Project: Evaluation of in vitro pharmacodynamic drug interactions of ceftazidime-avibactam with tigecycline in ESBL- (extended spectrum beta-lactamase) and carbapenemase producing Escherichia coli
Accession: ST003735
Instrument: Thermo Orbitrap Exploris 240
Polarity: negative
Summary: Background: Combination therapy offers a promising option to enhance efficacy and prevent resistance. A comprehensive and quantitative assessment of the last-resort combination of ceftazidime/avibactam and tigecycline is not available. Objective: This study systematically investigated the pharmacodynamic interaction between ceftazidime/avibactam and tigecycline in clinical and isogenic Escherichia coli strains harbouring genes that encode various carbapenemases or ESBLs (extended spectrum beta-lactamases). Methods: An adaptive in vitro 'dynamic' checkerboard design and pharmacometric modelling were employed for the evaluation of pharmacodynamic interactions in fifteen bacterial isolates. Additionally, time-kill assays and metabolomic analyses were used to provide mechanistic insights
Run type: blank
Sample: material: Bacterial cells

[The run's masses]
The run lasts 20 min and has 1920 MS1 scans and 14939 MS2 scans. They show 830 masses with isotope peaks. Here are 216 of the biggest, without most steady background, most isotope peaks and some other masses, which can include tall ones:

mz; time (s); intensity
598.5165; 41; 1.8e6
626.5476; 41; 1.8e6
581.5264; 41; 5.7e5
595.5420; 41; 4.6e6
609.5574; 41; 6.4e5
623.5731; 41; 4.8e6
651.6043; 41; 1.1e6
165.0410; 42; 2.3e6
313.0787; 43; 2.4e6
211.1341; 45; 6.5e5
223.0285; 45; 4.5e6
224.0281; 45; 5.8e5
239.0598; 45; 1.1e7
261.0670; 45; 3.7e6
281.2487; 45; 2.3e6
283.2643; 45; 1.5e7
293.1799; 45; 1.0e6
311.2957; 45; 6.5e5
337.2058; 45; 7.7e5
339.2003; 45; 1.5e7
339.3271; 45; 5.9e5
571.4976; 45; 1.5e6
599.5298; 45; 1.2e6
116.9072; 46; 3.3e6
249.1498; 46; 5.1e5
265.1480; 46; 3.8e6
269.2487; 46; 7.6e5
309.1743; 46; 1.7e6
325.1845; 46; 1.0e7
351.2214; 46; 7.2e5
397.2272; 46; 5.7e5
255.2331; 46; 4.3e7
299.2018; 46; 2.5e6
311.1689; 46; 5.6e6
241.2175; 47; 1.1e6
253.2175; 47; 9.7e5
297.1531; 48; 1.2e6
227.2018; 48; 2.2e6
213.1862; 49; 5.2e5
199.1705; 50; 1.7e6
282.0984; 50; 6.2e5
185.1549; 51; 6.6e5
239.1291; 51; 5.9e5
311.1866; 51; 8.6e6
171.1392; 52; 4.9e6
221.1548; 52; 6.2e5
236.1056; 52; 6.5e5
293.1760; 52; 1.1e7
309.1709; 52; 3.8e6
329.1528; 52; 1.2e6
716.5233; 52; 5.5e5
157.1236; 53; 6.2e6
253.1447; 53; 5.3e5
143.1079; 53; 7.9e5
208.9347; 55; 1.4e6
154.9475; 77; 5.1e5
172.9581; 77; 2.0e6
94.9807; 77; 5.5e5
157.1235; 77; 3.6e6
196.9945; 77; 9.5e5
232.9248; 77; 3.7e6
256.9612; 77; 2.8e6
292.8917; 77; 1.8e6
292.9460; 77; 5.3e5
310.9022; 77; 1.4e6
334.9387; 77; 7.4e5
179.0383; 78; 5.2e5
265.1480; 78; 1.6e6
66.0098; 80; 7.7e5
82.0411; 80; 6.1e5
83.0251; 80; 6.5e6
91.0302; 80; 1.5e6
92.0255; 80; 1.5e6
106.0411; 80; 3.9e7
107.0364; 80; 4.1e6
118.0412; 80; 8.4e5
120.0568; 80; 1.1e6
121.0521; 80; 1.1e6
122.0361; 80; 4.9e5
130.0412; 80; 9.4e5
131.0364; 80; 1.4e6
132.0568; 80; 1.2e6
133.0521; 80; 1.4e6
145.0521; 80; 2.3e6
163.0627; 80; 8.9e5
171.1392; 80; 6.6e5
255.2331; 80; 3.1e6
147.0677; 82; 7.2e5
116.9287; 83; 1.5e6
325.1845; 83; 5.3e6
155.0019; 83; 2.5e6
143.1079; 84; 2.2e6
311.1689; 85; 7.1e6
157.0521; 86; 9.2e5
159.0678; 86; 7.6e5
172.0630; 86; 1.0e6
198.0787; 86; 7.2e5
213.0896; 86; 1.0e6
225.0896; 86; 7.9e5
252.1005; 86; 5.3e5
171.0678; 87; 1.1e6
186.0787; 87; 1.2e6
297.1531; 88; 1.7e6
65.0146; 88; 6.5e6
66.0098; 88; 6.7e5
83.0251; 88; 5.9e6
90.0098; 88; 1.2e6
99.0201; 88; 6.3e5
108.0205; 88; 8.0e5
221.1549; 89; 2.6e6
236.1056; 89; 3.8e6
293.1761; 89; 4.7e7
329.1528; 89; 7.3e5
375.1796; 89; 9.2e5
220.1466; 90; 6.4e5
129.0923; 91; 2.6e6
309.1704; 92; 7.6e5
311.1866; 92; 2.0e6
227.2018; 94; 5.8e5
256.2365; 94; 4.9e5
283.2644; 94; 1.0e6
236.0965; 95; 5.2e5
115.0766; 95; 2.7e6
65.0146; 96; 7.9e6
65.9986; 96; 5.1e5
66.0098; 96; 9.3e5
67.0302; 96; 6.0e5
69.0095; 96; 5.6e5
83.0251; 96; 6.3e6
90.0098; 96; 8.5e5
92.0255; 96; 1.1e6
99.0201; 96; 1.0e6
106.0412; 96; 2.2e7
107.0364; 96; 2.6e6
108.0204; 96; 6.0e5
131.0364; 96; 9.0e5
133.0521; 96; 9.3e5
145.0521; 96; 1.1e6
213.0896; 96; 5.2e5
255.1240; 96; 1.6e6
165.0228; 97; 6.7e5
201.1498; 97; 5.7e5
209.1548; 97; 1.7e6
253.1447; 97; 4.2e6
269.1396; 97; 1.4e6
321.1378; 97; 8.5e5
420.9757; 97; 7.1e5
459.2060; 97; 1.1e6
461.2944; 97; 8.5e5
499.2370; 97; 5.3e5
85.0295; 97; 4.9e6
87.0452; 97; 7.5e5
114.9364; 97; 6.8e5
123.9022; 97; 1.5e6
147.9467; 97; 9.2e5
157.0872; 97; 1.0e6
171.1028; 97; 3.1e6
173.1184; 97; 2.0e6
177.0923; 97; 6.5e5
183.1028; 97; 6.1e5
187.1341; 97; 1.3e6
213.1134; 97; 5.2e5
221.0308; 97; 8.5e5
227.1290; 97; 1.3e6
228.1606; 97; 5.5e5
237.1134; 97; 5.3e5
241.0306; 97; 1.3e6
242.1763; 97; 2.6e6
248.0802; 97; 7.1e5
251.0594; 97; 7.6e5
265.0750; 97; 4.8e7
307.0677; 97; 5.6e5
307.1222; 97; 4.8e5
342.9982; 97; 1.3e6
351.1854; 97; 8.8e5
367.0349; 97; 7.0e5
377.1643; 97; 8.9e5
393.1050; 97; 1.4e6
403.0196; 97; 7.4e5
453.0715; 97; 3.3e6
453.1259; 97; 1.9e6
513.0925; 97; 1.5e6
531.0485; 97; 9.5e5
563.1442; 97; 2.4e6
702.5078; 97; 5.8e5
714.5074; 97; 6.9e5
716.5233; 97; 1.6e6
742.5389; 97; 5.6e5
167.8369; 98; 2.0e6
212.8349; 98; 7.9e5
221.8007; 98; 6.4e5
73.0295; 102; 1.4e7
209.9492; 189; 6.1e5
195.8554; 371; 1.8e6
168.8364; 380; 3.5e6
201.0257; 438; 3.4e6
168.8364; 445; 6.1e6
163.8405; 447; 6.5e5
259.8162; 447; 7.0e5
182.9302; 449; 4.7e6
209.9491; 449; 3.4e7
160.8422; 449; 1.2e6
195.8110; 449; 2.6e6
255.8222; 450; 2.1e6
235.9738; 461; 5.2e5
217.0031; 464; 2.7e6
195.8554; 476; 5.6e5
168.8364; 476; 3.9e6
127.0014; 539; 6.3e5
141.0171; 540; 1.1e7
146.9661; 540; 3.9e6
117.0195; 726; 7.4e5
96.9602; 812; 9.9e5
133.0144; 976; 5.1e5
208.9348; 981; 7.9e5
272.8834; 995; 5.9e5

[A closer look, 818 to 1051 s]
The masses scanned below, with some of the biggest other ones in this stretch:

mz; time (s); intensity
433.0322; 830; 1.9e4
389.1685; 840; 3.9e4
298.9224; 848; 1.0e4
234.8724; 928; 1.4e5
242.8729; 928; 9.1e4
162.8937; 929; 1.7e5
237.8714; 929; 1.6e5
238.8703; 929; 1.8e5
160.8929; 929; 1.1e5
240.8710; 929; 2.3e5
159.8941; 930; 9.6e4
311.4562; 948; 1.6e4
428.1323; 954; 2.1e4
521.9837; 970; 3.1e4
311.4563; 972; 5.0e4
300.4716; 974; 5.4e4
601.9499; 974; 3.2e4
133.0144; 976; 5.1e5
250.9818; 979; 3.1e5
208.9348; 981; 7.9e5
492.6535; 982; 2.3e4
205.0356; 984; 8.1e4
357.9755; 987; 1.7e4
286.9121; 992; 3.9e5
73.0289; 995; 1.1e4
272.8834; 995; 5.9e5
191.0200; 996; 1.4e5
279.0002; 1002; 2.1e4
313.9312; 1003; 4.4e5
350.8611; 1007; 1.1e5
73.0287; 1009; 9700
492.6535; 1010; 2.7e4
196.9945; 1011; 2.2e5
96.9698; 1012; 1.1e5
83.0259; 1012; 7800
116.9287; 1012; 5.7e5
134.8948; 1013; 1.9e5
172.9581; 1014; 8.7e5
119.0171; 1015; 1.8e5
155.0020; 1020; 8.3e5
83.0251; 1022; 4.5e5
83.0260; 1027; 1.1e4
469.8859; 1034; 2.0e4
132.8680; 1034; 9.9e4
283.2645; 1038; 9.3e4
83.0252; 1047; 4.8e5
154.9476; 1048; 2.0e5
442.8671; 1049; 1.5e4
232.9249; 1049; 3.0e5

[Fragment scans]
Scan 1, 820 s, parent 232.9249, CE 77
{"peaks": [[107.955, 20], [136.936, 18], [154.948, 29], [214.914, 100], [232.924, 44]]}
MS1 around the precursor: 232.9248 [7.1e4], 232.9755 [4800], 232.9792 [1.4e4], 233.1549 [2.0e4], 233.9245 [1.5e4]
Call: Likely inorganic or metal-containing ion.

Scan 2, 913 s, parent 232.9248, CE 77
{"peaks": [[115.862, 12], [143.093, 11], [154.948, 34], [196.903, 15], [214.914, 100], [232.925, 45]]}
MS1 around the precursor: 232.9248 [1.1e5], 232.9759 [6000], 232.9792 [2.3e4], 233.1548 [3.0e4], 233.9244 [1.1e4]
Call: Likely inorganic or metal-containing ion.

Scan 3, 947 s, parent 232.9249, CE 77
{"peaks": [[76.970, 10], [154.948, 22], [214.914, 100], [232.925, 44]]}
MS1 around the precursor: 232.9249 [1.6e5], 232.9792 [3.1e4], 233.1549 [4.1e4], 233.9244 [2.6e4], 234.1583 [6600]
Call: Likely inorganic or metal-containing ion.

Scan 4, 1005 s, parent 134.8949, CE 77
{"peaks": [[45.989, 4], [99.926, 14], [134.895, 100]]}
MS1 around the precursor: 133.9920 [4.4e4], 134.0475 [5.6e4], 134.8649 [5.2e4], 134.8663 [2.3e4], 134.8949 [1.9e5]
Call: Likely inorganic or metal-containing ion. This scan alone may not settle the call.

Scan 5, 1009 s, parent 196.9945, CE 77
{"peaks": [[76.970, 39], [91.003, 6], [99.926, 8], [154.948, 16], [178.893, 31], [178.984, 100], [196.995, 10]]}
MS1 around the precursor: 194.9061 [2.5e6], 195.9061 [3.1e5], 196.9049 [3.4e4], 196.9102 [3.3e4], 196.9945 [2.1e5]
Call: Likely inorganic or metal-containing ion.

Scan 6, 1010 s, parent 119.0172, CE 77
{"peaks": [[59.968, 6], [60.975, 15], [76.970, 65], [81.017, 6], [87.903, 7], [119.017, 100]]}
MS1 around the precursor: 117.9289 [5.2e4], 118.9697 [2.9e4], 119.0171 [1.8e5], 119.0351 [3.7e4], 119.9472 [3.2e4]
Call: C4H7O2S-; most likely C4H8O2S as [M-H]-. No structure assigned.
Assigned peaks:
- 60.975 CHOS- (C3H6O lost)
- 76.970 CHO2S- (C3H6 lost)
- 119.017 C4H7O2S- (precursor)

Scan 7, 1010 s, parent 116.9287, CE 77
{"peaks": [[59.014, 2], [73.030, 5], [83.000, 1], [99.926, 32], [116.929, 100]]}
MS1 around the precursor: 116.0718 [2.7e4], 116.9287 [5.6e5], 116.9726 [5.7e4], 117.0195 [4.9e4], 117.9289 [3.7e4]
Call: No formula scored well. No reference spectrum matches.

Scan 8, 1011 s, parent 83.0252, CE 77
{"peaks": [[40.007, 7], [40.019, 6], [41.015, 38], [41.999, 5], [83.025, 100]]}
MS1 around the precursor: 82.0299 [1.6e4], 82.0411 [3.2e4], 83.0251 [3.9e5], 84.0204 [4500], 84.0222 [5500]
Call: C3H3N2O-; most likely C3H4N2O as [M-H]-. No structure assigned.
Assigned peaks:
- 40.019 C2H2N- (HNCO lost)
- 41.999 CNO- (C2H3N lost)
- 83.025 C3H3N2O- (precursor)
Chance of each structure for C3H4N2O [M-H]-:
- N-cyanoacetamide, CC(=O)NC#N (31%)
- none of these (69%)

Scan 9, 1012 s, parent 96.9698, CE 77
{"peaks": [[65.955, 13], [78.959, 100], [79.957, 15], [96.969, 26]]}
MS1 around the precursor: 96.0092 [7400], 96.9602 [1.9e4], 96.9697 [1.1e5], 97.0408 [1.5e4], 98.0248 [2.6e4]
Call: The ion is CH2ClO3-.
Assigned peaks:
- 78.959 CClO2- (H2O lost)
- 96.969 CH2ClO3- (precursor)
Chance of each structure for CH3ClO3 [M-H]-:
- chloromethanetriol, OC(O)(O)Cl (26%)
- none of these (74%)

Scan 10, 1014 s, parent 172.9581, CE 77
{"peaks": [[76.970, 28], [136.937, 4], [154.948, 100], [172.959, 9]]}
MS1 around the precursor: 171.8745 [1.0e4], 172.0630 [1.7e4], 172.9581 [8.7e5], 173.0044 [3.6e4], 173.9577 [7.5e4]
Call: Tentative composition C2H5O5S2-. Another ion of the same compound would help confirm this.
Assigned peaks:
- 76.970 CHO2S- (CH4O3S lost)
- 136.937 C2HO3S2- (2 H2O lost)
- 154.948 C2H3O4S2- (H2O lost)
- 172.959 C2H5O5S2- (precursor)

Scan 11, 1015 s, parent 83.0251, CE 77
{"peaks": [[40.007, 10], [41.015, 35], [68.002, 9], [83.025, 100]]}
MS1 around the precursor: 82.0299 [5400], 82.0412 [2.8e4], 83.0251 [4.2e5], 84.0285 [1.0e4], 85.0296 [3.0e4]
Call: C3H3N2O-; most likely C3H4N2O as [M-H]-. No structure assigned.
Assigned peaks:
- 68.002 C2N2O-•
- 83.025 C3H3N2O- (precursor)
Chance of each structure for C3H4N2O [M-H]-:
- N-cyanoacetamide, CC(=O)NC#N (43%)
- none of these (57%)

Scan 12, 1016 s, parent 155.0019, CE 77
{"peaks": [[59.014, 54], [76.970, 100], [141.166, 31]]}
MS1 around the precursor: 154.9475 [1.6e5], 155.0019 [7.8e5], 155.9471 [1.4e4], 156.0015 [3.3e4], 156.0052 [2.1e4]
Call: The ion is C3H7O5S-.
Assigned peaks:
- 59.014 C2H3O2- (CH4O3S lost)
- 76.970 CHO2S- (C2H6O3 lost)

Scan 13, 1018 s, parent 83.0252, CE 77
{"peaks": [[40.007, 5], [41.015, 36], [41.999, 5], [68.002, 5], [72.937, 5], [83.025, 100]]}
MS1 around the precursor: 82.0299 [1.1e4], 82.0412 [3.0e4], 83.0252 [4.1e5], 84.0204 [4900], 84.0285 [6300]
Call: C3H3N2O-; most likely C3H4N2O as [M-H]-. No structure assigned.
Assigned peaks:
- 41.999 CNO- (C2H3N lost)
- 68.002 C2N2O-•
- 83.025 C3H3N2O- (precursor)
Chance of each structure for C3H4N2O [M-H]-:
- N-cyanoacetamide, CC(=O)NC#N (43%)
- none of these (57%)

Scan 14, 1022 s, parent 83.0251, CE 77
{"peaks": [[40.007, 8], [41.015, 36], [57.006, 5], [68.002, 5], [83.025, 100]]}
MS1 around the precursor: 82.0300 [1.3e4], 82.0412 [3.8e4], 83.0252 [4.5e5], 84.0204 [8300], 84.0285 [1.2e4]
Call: C3H3N2O-; most likely C3H4N2O as [M-H]-. No structure assigned.
Assigned peaks:
- 68.002 C2N2O-•
- 83.025 C3H3N2O- (precursor)
Chance of each structure for C3H4N2O [M-H]-:
- N-cyanoacetamide, CC(=O)NC#N (43%)
- none of these (57%)

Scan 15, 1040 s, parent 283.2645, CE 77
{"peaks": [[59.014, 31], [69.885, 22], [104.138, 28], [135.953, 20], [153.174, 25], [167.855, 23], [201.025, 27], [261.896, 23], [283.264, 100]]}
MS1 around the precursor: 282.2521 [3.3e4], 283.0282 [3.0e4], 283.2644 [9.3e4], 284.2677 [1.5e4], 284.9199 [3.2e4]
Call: Tentative composition C18H35O2-. Much of the strong signal is not assigned to this ion.

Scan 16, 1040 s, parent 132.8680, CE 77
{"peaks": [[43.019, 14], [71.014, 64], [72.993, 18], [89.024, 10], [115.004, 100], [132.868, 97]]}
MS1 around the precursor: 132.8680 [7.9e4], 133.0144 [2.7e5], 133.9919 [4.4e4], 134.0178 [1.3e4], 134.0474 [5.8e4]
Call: No formula scored well. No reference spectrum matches. The spectrum may be mixed.

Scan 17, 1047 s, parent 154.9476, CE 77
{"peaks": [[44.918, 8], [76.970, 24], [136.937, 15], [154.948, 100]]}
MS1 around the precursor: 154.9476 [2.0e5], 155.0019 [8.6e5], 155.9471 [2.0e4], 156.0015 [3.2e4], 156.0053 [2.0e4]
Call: The ion is C2H3O4S2-.
Assigned peaks:
- 76.970 CHO2S- (CH2O2S lost)
- 136.937 C2HO3S2- (H2O lost)
- 154.948 C2H3O4S2- (precursor)

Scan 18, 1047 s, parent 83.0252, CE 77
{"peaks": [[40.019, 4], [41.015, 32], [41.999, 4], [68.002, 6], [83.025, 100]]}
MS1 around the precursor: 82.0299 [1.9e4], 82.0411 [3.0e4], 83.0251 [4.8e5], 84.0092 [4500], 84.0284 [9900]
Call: C3H3N2O-; most likely C3H4N2O as [M-H]-. No structure assigned.
Assigned peaks:
- 40.019 C2H2N- (HNCO lost)
- 41.999 CNO- (C2H3N lost)
- 68.002 C2N2O-•
- 83.025 C3H3N2O- (precursor)
Chance of each structure for C3H4N2O [M-H]-:
- N-cyanoacetamide, CC(=O)NC#N (31%)
- none of these (69%)

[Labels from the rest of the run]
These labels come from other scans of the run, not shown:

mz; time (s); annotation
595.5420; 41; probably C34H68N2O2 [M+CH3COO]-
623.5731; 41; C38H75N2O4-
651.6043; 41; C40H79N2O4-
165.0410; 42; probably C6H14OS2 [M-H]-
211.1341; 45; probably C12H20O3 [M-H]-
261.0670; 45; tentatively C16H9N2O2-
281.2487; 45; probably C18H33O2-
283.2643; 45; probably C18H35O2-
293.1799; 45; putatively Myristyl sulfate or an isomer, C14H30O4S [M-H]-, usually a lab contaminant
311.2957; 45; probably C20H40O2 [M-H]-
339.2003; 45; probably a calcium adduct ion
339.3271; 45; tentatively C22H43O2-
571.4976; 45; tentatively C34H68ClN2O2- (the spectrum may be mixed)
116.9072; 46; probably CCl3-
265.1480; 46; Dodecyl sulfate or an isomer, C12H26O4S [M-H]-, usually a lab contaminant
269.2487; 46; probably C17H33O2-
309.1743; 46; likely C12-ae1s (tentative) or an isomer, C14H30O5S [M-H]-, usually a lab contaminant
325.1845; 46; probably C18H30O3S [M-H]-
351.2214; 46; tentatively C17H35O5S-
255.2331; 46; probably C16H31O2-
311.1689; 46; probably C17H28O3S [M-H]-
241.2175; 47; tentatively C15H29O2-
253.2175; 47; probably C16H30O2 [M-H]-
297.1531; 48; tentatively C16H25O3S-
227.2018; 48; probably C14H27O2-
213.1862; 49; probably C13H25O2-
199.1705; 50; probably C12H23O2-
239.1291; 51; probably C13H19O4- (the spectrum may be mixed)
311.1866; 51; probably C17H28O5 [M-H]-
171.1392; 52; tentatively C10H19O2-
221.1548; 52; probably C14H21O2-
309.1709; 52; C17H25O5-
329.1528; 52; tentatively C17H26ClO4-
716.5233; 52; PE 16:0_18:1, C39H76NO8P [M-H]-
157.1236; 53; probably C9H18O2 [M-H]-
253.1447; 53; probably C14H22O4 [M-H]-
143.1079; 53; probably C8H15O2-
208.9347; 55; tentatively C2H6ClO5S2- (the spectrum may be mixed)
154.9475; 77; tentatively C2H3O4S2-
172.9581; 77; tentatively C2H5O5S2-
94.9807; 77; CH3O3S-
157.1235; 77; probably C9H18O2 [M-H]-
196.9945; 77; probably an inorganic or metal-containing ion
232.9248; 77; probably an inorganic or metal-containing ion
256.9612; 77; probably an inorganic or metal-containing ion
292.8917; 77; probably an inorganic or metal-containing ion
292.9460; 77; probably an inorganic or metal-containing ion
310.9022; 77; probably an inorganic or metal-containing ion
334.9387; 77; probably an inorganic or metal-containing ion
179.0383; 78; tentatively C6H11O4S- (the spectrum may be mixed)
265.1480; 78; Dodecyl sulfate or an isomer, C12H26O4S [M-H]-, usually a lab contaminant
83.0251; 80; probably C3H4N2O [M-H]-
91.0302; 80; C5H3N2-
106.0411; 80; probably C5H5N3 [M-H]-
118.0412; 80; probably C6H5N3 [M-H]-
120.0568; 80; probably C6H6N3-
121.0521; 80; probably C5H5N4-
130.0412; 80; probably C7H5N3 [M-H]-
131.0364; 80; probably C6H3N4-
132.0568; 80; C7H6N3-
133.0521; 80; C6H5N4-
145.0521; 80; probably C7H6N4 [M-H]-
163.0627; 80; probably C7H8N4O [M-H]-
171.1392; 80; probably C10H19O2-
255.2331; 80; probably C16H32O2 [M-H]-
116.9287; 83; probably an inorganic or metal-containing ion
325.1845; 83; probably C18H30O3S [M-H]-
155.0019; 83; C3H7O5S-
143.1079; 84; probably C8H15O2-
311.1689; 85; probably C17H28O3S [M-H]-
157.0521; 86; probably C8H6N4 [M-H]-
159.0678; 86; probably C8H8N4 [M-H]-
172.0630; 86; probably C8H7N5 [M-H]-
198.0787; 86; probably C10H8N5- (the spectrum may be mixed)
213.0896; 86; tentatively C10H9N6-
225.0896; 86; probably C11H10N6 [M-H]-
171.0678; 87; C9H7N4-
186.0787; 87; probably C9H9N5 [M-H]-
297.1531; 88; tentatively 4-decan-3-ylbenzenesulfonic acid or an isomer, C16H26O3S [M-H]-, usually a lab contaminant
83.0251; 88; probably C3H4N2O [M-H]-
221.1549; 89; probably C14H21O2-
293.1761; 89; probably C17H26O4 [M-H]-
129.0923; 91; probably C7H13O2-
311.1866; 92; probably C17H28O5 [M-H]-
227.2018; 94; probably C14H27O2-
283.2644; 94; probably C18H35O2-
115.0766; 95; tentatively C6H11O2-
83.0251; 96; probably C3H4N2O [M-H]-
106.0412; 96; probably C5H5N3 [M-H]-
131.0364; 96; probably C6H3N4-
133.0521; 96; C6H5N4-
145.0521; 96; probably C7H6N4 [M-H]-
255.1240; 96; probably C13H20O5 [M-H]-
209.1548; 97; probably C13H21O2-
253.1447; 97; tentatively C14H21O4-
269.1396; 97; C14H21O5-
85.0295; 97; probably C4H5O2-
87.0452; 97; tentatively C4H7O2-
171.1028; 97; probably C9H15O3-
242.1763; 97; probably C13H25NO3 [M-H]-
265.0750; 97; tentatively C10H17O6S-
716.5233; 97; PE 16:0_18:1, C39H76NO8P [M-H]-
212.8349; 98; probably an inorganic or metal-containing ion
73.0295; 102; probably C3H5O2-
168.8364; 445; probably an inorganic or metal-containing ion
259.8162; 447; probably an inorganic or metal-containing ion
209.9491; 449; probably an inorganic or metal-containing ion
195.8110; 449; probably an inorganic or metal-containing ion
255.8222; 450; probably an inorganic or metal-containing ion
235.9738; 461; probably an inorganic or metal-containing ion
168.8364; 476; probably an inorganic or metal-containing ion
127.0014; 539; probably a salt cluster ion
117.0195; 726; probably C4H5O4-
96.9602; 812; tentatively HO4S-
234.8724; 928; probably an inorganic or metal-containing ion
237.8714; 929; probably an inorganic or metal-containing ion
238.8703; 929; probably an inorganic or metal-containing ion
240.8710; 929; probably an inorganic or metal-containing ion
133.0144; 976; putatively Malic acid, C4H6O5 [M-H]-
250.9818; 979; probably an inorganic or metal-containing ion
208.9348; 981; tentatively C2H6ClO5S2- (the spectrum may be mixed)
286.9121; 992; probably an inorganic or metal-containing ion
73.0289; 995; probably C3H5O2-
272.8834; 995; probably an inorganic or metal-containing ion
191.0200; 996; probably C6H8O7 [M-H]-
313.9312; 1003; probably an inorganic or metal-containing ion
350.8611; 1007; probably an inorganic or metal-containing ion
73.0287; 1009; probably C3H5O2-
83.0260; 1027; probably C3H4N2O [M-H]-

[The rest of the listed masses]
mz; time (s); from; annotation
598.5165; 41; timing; probably [M+NO3]- of the molecule that gives 595.5420 (C34H68N2O2)
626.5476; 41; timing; probably [M+NO3]- of the molecule that gives 623.5731 (C36H72N2O2)
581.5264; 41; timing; probably [M+HCOO]- of the molecule that gives 595.5420 (C34H68N2O2)
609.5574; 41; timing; probably [M+HCOO]- of the molecule that gives 623.5731 (C36H72N2O2)
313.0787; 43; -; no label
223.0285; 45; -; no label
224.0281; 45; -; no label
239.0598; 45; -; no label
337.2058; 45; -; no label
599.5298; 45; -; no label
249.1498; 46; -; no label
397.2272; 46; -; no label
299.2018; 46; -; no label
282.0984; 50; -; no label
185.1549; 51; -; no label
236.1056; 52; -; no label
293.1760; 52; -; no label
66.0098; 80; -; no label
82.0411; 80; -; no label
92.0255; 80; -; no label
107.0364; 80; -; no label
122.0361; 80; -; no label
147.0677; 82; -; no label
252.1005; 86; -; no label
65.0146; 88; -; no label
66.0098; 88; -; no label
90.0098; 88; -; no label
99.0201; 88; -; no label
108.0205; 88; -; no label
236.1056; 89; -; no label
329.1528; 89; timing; probably [M+Cl]- of the molecule that gives 293.1761 (C17H26O4)
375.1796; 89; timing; probably [M-H+CH3COONa]- of the molecule that gives 293.1761 (C17H26O4)
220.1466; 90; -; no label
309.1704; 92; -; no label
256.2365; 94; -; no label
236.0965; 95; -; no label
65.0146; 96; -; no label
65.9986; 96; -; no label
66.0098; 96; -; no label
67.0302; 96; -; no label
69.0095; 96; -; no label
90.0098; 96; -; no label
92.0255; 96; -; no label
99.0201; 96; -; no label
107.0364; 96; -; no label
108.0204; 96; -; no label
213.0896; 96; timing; probably [2M-H]- of the molecule that gives 106.0412 (C5H5N3)
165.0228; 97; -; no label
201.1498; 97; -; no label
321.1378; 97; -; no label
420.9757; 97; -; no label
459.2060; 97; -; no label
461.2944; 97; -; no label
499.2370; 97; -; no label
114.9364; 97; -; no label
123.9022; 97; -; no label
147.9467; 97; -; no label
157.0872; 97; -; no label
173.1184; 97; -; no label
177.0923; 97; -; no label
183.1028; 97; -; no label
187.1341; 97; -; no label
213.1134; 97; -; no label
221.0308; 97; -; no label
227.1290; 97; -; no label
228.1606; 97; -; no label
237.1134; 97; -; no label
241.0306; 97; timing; probably [M+Cl]- of the molecule that gives 265.0750 (tentatively C8H14O4S)
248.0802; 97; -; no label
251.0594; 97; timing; probably [M+HCOO]- of the molecule that gives 265.0750 (tentatively C8H14O4S)
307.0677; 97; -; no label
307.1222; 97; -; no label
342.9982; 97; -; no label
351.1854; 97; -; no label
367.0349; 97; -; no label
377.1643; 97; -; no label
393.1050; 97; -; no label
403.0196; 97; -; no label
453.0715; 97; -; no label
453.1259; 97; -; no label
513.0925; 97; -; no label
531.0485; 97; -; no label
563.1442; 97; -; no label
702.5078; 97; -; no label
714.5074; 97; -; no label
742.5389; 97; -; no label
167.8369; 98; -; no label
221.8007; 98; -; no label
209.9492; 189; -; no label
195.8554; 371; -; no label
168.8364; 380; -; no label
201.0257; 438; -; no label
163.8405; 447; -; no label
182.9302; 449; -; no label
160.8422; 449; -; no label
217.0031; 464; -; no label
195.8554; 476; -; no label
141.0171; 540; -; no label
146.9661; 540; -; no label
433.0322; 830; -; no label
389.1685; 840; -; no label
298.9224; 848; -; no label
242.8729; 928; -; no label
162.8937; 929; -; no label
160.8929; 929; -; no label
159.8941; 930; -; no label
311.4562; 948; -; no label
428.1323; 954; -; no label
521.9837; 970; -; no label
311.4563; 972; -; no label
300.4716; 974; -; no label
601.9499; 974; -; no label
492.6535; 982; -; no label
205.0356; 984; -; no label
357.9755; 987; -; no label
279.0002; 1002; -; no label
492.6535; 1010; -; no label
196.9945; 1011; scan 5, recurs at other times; probably an inorganic or metal-containing ion (perhaps background, or a peak's tail)
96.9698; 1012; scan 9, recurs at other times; CH2ClO3- (perhaps background, or a peak's tail)
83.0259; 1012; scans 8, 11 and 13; probably C3H4N2O [M-H]-
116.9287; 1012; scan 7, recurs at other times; no label (perhaps background, or a peak's tail)
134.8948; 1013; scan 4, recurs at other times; probably an inorganic or metal-containing ion (perhaps background, or a peak's tail)
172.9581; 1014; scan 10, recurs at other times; tentatively C2H5O5S2- (perhaps background, or a peak's tail)
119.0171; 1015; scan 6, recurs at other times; probably C4H8O2S [M-H]- (perhaps background, or a peak's tail)
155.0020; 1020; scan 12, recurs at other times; C3H7O5S- (perhaps background, or a peak's tail)
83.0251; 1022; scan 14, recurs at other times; probably C3H4N2O [M-H]- (perhaps background, or a peak's tail)
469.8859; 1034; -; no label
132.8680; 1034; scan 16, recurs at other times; no label (perhaps background, or a peak's tail)
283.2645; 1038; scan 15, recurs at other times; tentatively C18H35O2- (the spectrum may be mixed) (perhaps background, or a peak's tail)
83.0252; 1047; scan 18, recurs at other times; probably C3H4N2O [M-H]- (perhaps background, or a peak's tail)
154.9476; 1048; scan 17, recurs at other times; C2H3O4S2- (perhaps background, or a peak's tail)
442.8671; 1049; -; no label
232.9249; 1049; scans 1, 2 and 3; probably an inorganic or metal-containing ion

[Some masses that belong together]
- At 41 s, 3 masses probably come from one molecule, C34H68N2O2: 595.5420 [M+CH3COO]-, 581.5264 [M+HCOO]- and 598.5165 [M+NO3]-.
- At 41 s, 3 masses probably come from one molecule, C36H72N2O2: 623.5731 [M+CH3COO]-, 609.5574 [M+HCOO]- and 626.5476 [M+NO3]-.
- At 89 s, 3 masses probably come from one molecule, C17H26O4: 293.1761 [M-H]-, 329.1528 [M+Cl]- and 375.1796 [M-H+CH3COONa]-.
- At 96 s, 2 masses probably come from one molecule, C5H5N3: 106.0412 [M-H]- and 213.0896 [2M-H]-.
- At 97 s, 3 masses probably come from one molecule, C8H14O4S: 265.0750 [M+CH3COO]-, 251.0594 [M+HCOO]- and 241.0306 [M+Cl]-.